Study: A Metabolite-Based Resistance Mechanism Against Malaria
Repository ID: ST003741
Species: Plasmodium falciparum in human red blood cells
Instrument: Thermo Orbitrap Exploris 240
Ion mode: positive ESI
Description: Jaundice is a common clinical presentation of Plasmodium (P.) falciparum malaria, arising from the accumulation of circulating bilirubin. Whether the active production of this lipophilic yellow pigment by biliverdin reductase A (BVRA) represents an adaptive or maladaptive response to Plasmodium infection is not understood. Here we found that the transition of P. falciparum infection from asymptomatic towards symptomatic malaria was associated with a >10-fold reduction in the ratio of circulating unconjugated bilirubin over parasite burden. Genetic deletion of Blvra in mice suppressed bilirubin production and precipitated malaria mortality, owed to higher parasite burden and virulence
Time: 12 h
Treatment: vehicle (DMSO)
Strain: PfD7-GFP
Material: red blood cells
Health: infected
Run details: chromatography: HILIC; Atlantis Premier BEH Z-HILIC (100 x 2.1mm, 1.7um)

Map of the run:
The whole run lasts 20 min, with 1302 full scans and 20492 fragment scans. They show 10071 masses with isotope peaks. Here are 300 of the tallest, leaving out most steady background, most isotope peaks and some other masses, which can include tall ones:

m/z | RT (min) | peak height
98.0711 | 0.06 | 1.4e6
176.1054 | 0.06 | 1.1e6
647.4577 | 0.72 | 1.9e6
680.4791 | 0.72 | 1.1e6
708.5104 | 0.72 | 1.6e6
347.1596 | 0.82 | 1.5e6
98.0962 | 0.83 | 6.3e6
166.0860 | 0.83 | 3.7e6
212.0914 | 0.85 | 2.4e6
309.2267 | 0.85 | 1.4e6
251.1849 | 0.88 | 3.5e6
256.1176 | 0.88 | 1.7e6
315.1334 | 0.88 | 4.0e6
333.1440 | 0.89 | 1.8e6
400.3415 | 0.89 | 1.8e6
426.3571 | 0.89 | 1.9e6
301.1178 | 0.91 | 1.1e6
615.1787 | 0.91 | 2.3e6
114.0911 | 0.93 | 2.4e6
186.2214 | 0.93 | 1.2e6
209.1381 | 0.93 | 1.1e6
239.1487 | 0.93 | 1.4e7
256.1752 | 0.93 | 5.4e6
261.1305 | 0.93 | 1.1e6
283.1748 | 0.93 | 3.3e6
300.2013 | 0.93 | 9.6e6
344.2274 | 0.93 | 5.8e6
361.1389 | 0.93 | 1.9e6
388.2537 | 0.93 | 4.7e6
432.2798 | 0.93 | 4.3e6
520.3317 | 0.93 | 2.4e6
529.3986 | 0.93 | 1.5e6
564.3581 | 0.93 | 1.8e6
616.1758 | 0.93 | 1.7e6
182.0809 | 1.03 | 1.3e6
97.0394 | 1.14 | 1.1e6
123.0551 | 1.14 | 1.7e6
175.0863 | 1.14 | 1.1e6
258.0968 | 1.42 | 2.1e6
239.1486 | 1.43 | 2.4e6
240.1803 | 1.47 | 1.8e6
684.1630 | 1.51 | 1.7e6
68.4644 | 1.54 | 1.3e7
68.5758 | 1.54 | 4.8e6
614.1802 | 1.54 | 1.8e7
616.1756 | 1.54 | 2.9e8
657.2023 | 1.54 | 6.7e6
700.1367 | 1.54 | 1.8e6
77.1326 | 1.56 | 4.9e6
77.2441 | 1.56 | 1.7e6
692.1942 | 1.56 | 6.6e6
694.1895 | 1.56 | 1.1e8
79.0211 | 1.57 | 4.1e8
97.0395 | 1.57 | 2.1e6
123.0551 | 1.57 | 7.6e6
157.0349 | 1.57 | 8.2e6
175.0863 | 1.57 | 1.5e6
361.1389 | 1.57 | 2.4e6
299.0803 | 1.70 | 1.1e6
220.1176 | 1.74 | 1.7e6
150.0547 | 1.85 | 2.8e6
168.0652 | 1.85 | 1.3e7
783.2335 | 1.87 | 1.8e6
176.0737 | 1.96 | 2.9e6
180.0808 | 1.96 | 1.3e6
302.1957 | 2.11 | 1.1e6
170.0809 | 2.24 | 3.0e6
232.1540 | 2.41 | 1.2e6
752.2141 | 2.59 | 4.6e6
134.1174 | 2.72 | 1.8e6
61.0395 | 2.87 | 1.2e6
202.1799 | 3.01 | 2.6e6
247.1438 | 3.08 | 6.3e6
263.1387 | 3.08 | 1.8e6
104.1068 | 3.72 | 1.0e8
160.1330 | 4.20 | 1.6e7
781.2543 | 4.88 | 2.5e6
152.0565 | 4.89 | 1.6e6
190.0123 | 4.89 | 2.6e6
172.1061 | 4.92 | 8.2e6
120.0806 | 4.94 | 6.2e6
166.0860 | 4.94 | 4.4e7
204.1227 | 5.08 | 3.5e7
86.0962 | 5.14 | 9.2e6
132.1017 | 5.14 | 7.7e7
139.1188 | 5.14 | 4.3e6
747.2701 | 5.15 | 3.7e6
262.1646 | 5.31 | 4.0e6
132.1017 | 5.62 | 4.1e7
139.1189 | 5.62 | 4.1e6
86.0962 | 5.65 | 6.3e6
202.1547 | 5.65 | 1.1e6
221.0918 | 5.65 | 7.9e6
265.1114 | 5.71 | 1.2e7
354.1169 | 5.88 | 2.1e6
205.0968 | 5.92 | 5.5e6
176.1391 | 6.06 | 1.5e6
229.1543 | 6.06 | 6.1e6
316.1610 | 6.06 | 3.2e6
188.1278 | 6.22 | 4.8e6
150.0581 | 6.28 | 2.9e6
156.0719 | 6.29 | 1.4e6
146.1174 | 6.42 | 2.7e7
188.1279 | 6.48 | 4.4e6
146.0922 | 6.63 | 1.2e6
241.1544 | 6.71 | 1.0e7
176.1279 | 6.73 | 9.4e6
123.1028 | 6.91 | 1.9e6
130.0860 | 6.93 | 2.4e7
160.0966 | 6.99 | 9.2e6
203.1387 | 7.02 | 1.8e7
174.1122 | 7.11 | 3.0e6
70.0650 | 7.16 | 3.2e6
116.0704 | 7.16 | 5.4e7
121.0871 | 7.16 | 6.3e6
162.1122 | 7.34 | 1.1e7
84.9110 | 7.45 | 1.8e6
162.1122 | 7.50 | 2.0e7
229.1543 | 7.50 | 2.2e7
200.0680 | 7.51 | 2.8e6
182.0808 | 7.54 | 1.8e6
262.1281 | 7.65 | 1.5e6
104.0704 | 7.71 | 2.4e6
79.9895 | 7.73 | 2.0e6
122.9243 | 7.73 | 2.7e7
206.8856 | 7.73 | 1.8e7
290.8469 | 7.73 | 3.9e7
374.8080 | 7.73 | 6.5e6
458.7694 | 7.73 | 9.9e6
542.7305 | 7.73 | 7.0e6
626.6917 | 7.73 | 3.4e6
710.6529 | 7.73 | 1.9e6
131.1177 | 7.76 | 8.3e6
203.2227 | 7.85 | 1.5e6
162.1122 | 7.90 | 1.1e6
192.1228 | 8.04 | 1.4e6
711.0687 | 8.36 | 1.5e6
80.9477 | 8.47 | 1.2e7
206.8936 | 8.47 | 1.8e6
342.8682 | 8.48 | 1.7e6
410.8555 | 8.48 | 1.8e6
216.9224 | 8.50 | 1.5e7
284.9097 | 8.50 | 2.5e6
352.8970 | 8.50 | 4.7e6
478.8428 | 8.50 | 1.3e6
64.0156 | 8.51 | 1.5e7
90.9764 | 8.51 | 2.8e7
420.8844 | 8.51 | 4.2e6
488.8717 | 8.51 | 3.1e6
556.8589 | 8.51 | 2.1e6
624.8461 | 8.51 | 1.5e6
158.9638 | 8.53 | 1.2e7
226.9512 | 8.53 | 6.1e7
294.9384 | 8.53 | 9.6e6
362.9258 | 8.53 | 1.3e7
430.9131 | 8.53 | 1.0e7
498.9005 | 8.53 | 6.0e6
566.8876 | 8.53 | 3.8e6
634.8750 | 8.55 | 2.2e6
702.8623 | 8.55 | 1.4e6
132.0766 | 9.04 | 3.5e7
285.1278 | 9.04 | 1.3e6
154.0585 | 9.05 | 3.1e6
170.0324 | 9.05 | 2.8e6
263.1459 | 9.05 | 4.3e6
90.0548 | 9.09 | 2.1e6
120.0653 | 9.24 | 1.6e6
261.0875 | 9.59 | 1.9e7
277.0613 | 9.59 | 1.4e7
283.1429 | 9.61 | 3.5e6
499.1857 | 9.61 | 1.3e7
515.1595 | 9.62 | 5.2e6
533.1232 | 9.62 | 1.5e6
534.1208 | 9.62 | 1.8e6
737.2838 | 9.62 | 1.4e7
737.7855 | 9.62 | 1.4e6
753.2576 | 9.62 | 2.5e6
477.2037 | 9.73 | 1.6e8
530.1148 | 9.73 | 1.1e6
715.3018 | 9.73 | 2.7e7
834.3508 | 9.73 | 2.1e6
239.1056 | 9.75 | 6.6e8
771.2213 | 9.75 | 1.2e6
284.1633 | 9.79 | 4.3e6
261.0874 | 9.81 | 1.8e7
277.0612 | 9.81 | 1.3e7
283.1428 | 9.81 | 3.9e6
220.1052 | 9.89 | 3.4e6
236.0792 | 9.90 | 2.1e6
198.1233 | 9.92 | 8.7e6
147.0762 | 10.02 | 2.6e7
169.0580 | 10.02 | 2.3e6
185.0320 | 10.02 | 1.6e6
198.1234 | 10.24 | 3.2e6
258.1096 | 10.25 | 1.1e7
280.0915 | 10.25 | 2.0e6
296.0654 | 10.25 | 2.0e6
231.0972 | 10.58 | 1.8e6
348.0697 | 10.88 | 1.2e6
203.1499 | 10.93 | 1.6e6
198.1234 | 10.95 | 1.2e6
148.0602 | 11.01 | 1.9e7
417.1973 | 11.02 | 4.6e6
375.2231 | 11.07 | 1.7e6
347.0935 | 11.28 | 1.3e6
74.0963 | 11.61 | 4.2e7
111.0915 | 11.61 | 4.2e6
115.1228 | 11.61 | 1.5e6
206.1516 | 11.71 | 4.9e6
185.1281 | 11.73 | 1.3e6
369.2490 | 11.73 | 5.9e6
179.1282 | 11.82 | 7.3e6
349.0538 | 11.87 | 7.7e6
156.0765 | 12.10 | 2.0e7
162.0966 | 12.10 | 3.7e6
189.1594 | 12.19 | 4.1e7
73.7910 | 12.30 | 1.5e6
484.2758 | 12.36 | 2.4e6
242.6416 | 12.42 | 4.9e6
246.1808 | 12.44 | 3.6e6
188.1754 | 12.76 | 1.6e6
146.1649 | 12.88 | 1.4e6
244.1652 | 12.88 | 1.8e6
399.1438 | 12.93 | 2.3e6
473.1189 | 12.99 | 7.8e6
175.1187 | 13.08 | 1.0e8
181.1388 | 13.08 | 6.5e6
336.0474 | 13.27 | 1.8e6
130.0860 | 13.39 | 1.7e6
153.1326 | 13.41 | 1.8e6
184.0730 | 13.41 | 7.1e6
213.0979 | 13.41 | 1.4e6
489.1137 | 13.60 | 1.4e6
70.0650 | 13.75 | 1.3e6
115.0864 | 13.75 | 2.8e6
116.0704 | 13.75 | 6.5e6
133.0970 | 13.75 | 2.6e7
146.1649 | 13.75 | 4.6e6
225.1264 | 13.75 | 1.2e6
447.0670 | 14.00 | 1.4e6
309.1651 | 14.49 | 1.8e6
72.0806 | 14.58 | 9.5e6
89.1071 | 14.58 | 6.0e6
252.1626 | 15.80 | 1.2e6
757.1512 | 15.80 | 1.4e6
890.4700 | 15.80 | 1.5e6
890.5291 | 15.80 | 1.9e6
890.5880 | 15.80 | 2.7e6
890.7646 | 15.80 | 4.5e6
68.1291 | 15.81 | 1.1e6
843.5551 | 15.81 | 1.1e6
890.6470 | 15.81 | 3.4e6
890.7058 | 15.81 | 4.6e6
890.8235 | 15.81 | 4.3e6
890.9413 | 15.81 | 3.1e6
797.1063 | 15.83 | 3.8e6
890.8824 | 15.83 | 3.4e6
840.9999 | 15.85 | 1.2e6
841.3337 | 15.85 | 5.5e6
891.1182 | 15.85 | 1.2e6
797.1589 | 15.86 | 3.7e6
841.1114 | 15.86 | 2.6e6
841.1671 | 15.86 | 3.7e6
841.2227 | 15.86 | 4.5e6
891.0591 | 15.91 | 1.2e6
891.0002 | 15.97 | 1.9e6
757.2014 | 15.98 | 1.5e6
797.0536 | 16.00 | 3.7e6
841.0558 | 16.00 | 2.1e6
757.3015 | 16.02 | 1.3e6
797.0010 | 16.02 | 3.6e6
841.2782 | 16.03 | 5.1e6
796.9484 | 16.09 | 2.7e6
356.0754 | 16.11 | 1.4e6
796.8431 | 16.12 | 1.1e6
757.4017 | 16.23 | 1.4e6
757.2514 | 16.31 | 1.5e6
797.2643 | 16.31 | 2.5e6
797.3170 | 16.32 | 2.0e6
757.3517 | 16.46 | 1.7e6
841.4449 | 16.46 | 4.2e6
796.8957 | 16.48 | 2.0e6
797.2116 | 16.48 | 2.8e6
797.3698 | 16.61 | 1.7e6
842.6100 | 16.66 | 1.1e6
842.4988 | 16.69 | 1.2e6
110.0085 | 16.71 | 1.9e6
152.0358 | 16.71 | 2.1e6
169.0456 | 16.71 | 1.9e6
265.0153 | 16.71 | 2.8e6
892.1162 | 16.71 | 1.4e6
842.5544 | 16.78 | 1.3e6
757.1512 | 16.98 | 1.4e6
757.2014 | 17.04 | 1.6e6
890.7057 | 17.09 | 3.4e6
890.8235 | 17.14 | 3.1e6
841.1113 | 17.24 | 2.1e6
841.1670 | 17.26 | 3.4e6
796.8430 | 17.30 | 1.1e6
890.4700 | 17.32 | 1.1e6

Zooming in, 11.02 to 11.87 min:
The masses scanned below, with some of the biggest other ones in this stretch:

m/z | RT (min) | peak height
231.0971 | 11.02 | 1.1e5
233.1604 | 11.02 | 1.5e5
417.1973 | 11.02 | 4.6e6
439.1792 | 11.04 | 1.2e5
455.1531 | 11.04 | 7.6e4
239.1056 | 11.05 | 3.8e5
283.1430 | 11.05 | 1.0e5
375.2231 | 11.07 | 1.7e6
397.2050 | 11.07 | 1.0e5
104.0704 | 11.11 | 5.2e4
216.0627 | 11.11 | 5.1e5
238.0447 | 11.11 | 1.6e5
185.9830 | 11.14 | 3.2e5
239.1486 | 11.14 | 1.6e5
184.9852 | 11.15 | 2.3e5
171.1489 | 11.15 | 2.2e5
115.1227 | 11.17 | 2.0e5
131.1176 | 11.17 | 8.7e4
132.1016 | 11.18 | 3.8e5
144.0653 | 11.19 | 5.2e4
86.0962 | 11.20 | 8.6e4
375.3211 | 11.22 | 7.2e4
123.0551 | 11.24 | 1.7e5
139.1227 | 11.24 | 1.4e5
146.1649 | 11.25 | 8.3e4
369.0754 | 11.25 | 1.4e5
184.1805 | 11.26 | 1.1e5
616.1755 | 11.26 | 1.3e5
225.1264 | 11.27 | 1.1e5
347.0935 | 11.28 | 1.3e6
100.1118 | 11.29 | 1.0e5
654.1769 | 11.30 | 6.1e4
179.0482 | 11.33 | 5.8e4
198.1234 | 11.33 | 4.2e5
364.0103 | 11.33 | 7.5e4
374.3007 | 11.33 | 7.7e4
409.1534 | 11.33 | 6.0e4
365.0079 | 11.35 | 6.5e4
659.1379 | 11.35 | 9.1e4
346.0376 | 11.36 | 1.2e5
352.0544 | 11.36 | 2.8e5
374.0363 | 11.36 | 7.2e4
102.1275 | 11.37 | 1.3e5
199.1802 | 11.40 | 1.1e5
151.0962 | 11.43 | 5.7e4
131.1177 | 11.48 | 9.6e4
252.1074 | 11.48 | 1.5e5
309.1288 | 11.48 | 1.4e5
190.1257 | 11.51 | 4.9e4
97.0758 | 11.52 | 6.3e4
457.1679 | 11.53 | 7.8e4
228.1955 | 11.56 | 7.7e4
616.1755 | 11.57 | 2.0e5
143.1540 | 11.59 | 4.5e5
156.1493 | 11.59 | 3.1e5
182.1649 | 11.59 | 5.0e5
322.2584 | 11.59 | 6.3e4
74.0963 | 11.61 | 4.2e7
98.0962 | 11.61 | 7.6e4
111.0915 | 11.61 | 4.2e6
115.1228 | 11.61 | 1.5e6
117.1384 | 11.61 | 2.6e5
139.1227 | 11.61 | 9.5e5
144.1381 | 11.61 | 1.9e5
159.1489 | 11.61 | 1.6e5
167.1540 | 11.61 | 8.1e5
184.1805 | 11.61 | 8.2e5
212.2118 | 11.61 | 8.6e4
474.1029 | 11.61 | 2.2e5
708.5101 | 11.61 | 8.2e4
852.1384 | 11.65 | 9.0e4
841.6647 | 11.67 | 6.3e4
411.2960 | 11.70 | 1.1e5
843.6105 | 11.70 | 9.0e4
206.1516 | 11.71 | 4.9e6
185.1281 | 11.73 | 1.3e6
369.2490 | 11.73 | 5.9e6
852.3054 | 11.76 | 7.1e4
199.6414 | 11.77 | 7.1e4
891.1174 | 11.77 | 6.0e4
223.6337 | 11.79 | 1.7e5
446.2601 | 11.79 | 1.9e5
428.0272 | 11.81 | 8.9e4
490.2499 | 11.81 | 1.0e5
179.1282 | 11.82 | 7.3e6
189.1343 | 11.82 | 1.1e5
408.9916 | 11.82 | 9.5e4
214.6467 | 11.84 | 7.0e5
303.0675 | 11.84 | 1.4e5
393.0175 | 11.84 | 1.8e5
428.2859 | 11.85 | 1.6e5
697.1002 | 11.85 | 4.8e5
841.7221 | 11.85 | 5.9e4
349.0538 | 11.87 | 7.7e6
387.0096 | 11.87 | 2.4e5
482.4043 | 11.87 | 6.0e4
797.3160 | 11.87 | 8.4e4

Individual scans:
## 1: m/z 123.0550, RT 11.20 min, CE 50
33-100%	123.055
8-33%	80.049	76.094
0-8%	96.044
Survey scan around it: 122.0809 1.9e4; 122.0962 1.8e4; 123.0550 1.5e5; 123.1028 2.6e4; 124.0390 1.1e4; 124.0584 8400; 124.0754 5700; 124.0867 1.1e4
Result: Ion C6H7N2O+, likely [M+H]+ of C6H6N2O; structure open.
Peaks: 80.049 C5H6N+ loss of HNCO; 96.044 C5H6NO+ loss of HCN; 123.055 precursor
Chance of each structure for C6H6N2O [M+H]+: Nicotinamide, NC(=O)c1cccnc1: 49%; Isonicotinamide, NC(=O)c1ccncc1: 14%; 2-(nitrosomethyl)pyridine, O=NCc1ccccn1: 3%; none of these: 34%

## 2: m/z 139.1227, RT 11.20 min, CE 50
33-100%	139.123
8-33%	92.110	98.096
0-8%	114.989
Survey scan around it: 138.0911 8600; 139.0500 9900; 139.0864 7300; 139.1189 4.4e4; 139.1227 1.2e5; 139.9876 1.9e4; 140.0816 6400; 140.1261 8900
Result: Ion formula probably C8H15N2+.

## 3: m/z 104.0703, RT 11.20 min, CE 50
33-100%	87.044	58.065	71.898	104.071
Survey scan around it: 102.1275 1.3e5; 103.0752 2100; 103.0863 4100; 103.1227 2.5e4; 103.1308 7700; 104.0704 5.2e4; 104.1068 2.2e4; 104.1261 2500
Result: Composition C4H10NO2+; not identified further.
Peaks: 58.065 C3H8N+ loss of CH2O2; 87.044 C4H7O2+ loss of NH3; 104.071 precursor

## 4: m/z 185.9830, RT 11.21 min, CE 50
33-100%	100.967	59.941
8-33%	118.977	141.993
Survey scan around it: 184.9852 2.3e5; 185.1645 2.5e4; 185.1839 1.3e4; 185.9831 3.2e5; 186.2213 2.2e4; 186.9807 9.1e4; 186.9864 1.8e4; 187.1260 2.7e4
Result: Reads as inorganic or metal-containing ion.

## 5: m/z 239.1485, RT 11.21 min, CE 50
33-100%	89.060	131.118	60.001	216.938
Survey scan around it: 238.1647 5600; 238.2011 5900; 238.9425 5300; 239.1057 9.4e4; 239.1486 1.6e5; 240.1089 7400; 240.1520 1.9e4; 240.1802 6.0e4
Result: Ion C10H23O6+, likely [M+H]+ of C10H22O6; structure open.

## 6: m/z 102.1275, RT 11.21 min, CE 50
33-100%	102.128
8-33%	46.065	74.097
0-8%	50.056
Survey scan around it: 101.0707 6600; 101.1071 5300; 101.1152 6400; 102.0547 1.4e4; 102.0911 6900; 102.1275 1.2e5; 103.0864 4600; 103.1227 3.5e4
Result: Ion C6H16N+, likely [M+H]+ of C6H15N; structure open.
Peaks: 46.065 C2H8N+ loss of C4H8; 74.097 C4H12N+ loss of C2H4; 102.128 precursor
Chance of each structure for C6H15N [M+H]+: Triethylamine, CCN(CC)CC: 48%; hexylamine, CCCCCCN: 5%; none of these: 47%

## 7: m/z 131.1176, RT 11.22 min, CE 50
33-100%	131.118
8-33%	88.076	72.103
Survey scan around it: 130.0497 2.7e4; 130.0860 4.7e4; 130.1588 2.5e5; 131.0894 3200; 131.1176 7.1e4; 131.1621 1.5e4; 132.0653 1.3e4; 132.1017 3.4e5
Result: Ion C6H15N2O+, likely [M+H]+ of C6H14N2O; structure open. A better scan would help confirm this.
Peaks: 88.076 C4H10NO+ loss of C2H5N; 131.118 precursor
Chance of each structure for C6H14N2O [M+H]+: 1-Piperazineethanol, OCCN1CCNCC1: 23%; none of these: 77%

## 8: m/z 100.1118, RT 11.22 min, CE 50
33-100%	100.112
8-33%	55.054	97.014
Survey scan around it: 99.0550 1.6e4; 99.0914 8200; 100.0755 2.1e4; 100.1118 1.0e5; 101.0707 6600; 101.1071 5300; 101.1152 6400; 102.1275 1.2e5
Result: Composition C6H14N+; not identified further. A better scan would help confirm this.
Peaks: 55.054 C4H7+ loss of C2H7N; 100.112 precursor

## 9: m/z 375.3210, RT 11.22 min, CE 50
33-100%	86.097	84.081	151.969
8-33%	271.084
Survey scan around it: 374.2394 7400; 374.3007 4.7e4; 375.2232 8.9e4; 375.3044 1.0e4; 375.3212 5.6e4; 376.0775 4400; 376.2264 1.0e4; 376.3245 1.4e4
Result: Ion formula probably C20H43N2O4+. The spectrum may be mixed.
Peaks: 84.081 C5H10N+; 86.097 C5H12N+
Chance of each structure for C20H39NO4 [M+NH4]+: nonyl 2-[butoxycarbonyl(methyl)amino]-3-methylbutanoate, CCCCCCCCCOC(=O)C(C(C)C)N(C)C(=O)OCCCC: 10%; heptyl 2-[hexoxycarbonyl(methyl)amino]-3-methylbutanoate, CCCCCCCOC(=O)C(C(C)C)N(C)C(=O)OCCCCCC: 3%; none of these: 87%

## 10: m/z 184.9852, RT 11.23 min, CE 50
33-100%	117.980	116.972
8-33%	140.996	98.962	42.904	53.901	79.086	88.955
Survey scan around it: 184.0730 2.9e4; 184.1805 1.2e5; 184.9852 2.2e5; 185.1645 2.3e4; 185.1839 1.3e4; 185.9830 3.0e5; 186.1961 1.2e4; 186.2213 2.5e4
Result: Reads as inorganic or metal-containing ion.

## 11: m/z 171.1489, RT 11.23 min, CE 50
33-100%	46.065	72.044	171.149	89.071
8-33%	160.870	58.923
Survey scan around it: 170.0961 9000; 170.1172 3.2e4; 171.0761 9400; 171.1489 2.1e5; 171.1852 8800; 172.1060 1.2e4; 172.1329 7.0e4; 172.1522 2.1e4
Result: Ion C9H19N2O+, likely [M+H]+ of C9H18N2O; structure open.
Peaks: 46.065 C2H8N+; 72.044 C3H6NO+ loss of C6H13N; 89.071 C3H9N2O+ loss of C6H10; 171.149 precursor
Chance of each structure for C9H18N2O [M+H]+: 3-Cyclohexyl-1,1-dimethylurea, CN(C)C(=O)NC1CCCCC1: 15%; none of these: 85%

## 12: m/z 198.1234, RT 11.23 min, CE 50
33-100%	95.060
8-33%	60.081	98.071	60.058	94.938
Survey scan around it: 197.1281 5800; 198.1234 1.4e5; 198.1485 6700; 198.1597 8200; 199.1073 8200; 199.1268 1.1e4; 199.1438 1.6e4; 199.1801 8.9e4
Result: Ion C9H16N3O2+, likely [M+H]+ of C9H15N3O2; structure open.
Peaks: 60.081 C3H10N+; 95.060 C5H7N2+; 98.071 C4H8N3+
Chance of each structure for C9H15N3O2 [M+H]+: Hercynine, C[N+](C)(C)C(Cc1cnc[nH]1)C(=O)[O-]: 16%; none of these: 84%

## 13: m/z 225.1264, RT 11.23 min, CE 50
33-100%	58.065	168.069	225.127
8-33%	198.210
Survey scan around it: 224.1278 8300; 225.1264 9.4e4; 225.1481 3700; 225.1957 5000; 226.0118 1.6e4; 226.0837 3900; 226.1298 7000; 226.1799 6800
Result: Ion C8H21N2O3S+, likely [M+H]+ of C8H20N2O3S; structure open.
Peaks: 58.065 C3H8N+; 168.069 C5H14NO3S+ loss of C3H7N; 225.127 precursor

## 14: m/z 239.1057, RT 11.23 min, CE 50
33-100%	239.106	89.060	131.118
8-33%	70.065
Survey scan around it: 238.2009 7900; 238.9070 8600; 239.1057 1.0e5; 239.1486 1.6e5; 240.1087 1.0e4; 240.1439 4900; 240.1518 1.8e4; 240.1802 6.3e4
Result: [M+H]+ of C8H18N2O4S; a weak lead is 4-(2-Hydroxyethyl)-1-piperazineethanesulfonic acid, O=S(=O)(O)CCN1CCN(CCO)CC1 or something close to it. The spectrum may be mixed.
Peaks: 70.065 C4H8N+; 89.060 C4H9O2+; 131.118 C6H15N2O+; 239.106 precursor
Chance of each structure for C8H18N2O4S [M+H]+: 4-(2-Hydroxyethyl)-1-piperazineethanesulfonic acid, O=S(=O)(O)CCN1CCN(CCO)CC1: 48%; none of these: 52%

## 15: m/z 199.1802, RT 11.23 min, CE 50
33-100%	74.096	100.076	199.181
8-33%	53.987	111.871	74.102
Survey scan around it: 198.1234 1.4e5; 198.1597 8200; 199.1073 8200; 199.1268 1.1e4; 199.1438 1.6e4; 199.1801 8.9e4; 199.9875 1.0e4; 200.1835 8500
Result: Ion C11H23N2O+, likely [M+H]+ of C11H22N2O; structure open.
Peaks: 74.096 C4H12N+; 100.076 C5H10NO+ loss of C6H13N; 199.181 precursor
Chance of each structure for C11H22N2O [M+H]+: 3-cyclohexyl-1,1-diethylurea, CCN(CC)C(=O)NC1CCCCC1: 37%; none of these: 63%

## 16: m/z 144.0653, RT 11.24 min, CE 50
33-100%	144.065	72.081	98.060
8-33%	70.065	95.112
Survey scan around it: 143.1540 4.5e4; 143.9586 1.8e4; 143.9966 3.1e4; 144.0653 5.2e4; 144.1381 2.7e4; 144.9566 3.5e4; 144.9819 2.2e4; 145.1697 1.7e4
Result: Composition C6H10NO3+; not identified further. The spectrum may be mixed.
Peaks: 70.065 C4H8N+ loss of C2H2O3; 72.081 C4H10N+ loss of C2O3; 98.060 C5H8NO+ loss of CH2O2; 144.065 precursor

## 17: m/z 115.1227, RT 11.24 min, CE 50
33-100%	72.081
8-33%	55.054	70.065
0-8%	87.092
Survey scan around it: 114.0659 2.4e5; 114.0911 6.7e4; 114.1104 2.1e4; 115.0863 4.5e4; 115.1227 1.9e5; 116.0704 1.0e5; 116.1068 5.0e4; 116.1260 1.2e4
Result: Ion C6H15N2+, likely [M+H]+ of C6H14N2; structure open.
Peaks: 55.054 C4H7+ loss of C2H8N2; 70.065 C4H8N+ loss of C2H7N; 72.081 C4H10N+ loss of C2H5N; 87.092 C4H11N2+ loss of C2H4
Chance of each structure for C6H14N2 [M+H]+: 2,4,5-trimethylimidazolidine, CC1NC(C)C(C)N1: 5%; 2-methyl-1,3-diazepane, CC1NCCCCN1: 4%; N'-ethenylbutane-1,4-diamine, C=CNCCCCN: 4%; 2-(aziridin-1-yl)-2-methylpropan-1-amine, CC(C)(CN)N1CC1: 3%; none of these: 84%

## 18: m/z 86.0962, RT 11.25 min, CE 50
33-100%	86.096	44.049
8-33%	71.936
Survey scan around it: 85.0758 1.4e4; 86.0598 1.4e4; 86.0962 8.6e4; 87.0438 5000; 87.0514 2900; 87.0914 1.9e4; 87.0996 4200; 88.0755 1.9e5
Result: Ion C5H12N+, likely [M+H]+ of C5H11N; structure open. A better scan would help confirm this.
Peaks: 44.049 C2H6N+ loss of C3H6; 86.096 precursor
Chance of each structure: Piperidine, C1CCNCC1 as [M+H]+: 28%; 4-aminopentan-2-ol, CC(N)CC(C)O as [M+H-H2O]+: 5%; 3-methylbutan-1-imine, CC(C)CC=N as [M+H]+: 3%; none of these: 64%

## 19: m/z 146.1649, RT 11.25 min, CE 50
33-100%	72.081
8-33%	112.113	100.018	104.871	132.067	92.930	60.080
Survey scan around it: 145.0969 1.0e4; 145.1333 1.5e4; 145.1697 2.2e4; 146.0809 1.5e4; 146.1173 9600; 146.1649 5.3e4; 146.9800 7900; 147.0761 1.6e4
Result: Tentatively spermidine, NCCCCNCCCN (C7H19N3, [M+H]+).
Peaks: 60.080 C3H10N+ loss of C4H10N2; 72.081 C4H10N+ loss of C3H10N2
Chance of each structure for C7H19N3 [M+H]+: spermidine, NCCCCNCCCN: 53%; none of these: 47%

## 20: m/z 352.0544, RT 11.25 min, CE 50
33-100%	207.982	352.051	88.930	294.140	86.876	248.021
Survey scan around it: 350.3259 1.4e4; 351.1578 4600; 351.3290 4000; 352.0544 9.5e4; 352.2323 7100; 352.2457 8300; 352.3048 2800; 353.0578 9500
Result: Reads as inorganic or metal-containing ion.

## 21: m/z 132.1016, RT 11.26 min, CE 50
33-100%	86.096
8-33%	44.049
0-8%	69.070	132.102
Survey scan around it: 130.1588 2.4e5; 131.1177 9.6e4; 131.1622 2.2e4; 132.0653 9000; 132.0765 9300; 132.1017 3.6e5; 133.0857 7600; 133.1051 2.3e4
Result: [M+H]+ of C6H13NO2; probably Leucine, CC(C)CC(N)C(=O)O or a near isomer.
Peaks: 44.049 C2H6N+ loss of C4H8O2; 69.070 C5H9+ loss of CH5NO2; 86.096 C5H12N+ loss of CH2O2; 132.102 precursor

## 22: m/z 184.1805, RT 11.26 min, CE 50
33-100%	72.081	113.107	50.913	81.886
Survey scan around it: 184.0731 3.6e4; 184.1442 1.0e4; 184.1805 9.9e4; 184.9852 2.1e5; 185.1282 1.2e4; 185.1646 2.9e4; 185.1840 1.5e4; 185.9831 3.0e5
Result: Ion C10H22N3+, likely [M+H]+ of C10H21N3; structure open.
Peaks: 72.081 C4H10N+; 113.107 C6H13N2+ loss of C4H9N

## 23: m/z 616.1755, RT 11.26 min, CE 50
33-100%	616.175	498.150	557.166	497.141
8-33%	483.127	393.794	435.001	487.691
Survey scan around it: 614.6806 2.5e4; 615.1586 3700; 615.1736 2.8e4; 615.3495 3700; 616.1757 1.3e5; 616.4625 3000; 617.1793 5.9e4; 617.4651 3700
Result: Candidate ion formulas, none certain: C24H36NNaO14P+, score 0.23.

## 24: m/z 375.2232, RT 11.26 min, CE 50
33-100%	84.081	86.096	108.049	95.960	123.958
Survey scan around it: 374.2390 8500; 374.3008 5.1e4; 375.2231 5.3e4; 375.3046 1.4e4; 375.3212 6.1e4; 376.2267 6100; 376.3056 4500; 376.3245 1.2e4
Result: Composition C16H31N4O6+; not identified further. A better scan would help confirm this. Much of the strong signal is not assigned to this ion. The spectrum may be mixed.

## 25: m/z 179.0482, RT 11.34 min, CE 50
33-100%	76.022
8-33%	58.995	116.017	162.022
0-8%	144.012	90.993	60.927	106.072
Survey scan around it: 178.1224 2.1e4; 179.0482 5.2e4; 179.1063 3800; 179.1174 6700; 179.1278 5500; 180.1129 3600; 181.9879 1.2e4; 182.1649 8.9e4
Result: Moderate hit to Cys-gly, NC(CS)C(O)=NCC(=O)O; C5H10N2O3S as [M+H]+. The formula is firmer than the structure.
Peaks: 58.995 C2H3S+; 76.022 C2H6NS+; 116.017 C4H6NOS+ loss of CH5NO2; 144.012 C5H6NO2S+ loss of H2O + NH3; 162.022 C5H8NO3S+ loss of NH3

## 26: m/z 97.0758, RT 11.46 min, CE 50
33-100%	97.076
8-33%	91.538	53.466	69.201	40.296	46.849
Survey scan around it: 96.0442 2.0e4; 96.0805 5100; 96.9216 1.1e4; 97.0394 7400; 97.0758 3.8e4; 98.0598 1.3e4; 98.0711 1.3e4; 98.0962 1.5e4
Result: Ion formula probably C5H9N2+. A better scan would help confirm this.

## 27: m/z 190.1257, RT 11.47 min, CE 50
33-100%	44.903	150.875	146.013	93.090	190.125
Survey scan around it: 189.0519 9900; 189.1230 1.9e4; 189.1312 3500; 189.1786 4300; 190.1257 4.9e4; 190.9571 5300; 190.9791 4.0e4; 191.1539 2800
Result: Ion formula probably C9H20NOS+. Much of the strong signal is not assigned to this ion.

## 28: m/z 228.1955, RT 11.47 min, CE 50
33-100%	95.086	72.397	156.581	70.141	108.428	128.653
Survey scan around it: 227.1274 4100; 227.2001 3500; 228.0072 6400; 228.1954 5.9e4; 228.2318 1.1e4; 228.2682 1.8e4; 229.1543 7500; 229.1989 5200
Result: Composition C13H26NO2+; not identified further. A better scan would help confirm this. Much of the strong signal is not assigned to this ion.

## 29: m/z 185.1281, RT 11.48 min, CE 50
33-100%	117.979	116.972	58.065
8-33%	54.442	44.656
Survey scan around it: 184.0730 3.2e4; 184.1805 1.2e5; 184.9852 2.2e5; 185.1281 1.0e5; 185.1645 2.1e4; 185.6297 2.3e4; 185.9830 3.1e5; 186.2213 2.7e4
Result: Composition C9H17N2O2+; not identified further. A better scan would help confirm this. Much of the strong signal is not assigned to this ion. The spectrum may be mixed.

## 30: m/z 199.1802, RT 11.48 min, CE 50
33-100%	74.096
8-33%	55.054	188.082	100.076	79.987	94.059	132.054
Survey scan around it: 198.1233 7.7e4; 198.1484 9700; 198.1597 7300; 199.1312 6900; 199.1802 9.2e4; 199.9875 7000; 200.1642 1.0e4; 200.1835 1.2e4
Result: Ion formula probably C11H23N2O+.
Peaks: 55.054 C4H7+; 74.096 C4H12N+; 100.076 C5H10NO+ loss of C6H13N
Chance of each structure for C11H22N2O [M+H]+: 3-cyclohexyl-1,1-diethylurea, CCN(CC)C(=O)NC1CCCCC1: 42%; none of these: 58%

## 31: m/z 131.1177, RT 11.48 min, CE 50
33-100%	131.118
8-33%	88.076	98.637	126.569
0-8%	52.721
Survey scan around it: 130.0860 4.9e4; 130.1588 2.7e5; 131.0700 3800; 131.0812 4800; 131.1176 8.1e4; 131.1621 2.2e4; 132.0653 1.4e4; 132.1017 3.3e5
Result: Composition C6H15N2O+; not identified further. A better scan would help confirm this.

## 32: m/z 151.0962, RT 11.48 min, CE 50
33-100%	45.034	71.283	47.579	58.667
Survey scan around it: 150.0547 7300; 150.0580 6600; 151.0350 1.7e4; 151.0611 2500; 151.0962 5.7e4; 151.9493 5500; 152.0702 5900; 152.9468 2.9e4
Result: Composition C6H15O4+; not identified further. A better scan would help confirm this. Much of the strong signal is not assigned to this ion.

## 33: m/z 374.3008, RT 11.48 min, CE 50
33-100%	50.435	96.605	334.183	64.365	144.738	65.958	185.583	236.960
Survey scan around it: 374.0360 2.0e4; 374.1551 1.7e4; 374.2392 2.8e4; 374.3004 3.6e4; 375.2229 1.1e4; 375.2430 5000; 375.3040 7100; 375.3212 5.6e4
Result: Ion formula probably C19H40N3O4+. A better scan would help confirm this. Much of the strong signal is not assigned to this ion. The spectrum may be mixed.

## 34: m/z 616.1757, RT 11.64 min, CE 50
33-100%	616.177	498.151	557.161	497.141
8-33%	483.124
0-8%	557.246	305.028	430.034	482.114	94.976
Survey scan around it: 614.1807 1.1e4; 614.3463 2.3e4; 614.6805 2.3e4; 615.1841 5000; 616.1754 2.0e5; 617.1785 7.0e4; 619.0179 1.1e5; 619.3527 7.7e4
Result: Candidate ion formulas, none certain: C24H36NNaO14P+, score 0.25.

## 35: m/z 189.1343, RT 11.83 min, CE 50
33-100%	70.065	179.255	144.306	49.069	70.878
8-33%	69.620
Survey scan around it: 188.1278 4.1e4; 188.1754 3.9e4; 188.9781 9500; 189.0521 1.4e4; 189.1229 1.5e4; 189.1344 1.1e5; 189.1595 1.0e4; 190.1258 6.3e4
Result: Composition C7H17N4O2+; not identified further. Much of the strong signal is not assigned to this ion.

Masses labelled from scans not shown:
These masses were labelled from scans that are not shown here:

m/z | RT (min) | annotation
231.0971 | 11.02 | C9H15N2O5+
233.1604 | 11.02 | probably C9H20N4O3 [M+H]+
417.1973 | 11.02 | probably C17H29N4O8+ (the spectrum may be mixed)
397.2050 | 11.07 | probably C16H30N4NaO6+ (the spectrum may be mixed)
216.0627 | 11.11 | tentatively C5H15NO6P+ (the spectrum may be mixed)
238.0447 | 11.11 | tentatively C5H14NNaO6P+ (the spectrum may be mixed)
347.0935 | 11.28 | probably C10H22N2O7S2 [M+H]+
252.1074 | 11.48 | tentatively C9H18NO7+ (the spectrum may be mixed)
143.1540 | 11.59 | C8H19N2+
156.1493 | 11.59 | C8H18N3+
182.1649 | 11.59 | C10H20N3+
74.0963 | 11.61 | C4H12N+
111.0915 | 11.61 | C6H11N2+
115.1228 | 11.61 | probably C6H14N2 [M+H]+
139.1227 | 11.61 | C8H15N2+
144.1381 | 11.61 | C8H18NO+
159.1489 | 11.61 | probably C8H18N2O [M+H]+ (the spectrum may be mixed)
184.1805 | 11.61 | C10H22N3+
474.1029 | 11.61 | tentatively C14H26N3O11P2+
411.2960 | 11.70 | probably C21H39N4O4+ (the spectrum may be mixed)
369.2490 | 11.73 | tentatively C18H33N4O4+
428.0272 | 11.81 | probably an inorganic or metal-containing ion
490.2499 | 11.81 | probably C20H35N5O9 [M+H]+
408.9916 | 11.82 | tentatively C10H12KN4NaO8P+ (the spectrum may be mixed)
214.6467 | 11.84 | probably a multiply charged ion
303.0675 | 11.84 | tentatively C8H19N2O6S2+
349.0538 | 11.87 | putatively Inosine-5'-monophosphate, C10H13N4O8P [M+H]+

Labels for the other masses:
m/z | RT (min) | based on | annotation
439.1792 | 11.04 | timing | probably [M+Na]+ of the molecule that gives 417.1973 (C17H28N4O8)
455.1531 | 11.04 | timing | probably [M+K]+ of the molecule that gives 417.1973 (C17H28N4O8)
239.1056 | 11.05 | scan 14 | tentatively 4-(2-Hydroxyethyl)-1-piperazineethanesulfonic acid or an isomer, C8H18N2O4S [M+H]+ (the spectrum may be mixed), usually a lab contaminant
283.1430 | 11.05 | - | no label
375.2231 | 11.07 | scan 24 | probably C16H31N4O6+ (the spectrum may be mixed)
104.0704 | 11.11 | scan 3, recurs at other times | C4H10NO2+ (perhaps background, or a peak's tail)
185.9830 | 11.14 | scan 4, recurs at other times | probably an inorganic or metal-containing ion (perhaps background, or a peak's tail)
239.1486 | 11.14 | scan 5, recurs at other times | probably C10H22O6 [M+H]+ (perhaps background, or a peak's tail)
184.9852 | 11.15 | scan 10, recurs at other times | probably an inorganic or metal-containing ion (perhaps background, or a peak's tail)
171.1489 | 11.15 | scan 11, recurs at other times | probably C9H18N2O [M+H]+ (perhaps background, or a peak's tail)
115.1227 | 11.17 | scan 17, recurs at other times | probably C6H14N2 [M+H]+ (perhaps background, or a peak's tail)
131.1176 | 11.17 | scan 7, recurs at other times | probably C6H14N2O [M+H]+ (perhaps background, or a peak's tail)
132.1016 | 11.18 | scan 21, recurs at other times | likely Leucine or an isomer, C6H13NO2 [M+H]+ (perhaps background, or a peak's tail)
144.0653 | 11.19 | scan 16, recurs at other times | C6H10NO3+ (the spectrum may be mixed) (perhaps background, or a peak's tail)
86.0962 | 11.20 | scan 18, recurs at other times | probably C5H11N [M+H]+ (perhaps background, or a peak's tail)
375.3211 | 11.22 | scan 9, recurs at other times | tentatively C20H43N2O4+ (the spectrum may be mixed) (perhaps background, or a peak's tail)
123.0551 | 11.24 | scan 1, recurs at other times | probably C6H6N2O [M+H]+ (perhaps background, or a peak's tail)
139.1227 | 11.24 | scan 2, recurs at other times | tentatively C8H15N2+ (perhaps background, or a peak's tail)
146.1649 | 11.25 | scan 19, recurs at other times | tentatively spermidine, C7H19N3 [M+H]+ (perhaps background, or a peak's tail)
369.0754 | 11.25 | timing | probably [M+Na]+ of the molecule that gives 347.0935 (C10H22N2O7S2)
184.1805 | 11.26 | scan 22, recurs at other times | probably C10H21N3 [M+H]+ (perhaps background, or a peak's tail)
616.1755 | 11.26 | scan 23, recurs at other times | no label (perhaps background, or a peak's tail)
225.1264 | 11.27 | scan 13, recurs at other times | probably C8H20N2O3S [M+H]+ (perhaps background, or a peak's tail)
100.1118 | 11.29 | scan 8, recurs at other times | probably C6H14N+ (perhaps background, or a peak's tail)
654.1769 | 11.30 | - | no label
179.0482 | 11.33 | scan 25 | tentatively Cys-gly or an isomer, C5H10N2O3S [M+H]+
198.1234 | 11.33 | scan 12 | probably C9H15N3O2 [M+H]+
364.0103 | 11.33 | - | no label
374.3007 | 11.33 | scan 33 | tentatively C19H40N3O4+ (the spectrum may be mixed)
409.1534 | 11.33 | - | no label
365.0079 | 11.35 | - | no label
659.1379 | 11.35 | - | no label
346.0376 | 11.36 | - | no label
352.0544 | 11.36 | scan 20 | probably an inorganic or metal-containing ion
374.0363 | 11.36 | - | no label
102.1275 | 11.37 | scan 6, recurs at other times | probably C6H15N [M+H]+ (perhaps background, or a peak's tail)
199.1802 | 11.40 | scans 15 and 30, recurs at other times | probably C11H22N2O [M+H]+ (perhaps background, or a peak's tail)
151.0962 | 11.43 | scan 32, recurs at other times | probably C6H15O4+ (the spectrum may be mixed) (perhaps background, or a peak's tail)
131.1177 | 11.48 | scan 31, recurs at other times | probably C6H15N2O+ (perhaps background, or a peak's tail)
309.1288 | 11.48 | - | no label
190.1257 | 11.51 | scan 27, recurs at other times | tentatively C9H20NOS+ (the spectrum may be mixed) (perhaps background, or a peak's tail)
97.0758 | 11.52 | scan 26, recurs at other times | tentatively C5H9N2+ (perhaps background, or a peak's tail)
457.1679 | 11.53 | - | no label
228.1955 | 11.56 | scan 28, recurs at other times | probably C13H26NO2+ (the spectrum may be mixed) (perhaps background, or a peak's tail)
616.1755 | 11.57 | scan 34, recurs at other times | no label (perhaps background, or a peak's tail)
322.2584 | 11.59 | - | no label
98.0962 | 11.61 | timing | probably [M+H-NH3]+ of the molecule that gives 115.1228 (C6H14N2)
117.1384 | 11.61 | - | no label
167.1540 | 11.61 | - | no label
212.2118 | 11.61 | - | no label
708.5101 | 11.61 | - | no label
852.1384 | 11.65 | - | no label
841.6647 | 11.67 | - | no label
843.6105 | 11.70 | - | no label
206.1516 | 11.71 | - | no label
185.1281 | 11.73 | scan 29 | probably C9H17N2O2+ (the spectrum may be mixed)
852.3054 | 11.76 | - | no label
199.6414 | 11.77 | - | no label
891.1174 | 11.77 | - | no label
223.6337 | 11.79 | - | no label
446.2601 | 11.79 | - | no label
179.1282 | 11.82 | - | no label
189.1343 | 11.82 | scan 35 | probably C7H17N4O2+ (the spectrum may be mixed)
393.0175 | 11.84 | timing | probably [M+2Na-H]+ of the molecule that gives 349.0538 (putatively Inosine-5'-monophosphate)
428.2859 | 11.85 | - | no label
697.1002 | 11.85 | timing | probably [2M+H]+ of the molecule that gives 349.0538 (putatively Inosine-5'-monophosphate)
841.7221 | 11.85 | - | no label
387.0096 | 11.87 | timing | probably [M+K]+ of the molecule that gives 349.0538 (putatively Inosine-5'-monophosphate)
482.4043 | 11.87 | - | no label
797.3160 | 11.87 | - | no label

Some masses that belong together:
- At 11.02 min, 3 masses probably come from one molecule, C17H28N4O8: 417.1973 [M+H]+, 439.1792 [M+Na]+ and 455.1531 [M+K]+.
- At 11.28 min, 2 masses probably come from one molecule, C10H22N2O7S2: 347.0935 [M+H]+ and 369.0754 [M+Na]+.
- At 11.61 min, 2 masses probably come from one molecule, C6H14N2: 115.1228 [M+H]+ and 98.0962 [M+H-NH3]+.
- At 11.87 min, 4 masses probably come from one molecule, putatively Inosine-5'-monophosphate (C10H13N4O8P): 349.0538 [M+H]+, 387.0096 [M+K]+, 393.0175 [M+2Na-H]+ and 697.1002 [2M+H]+.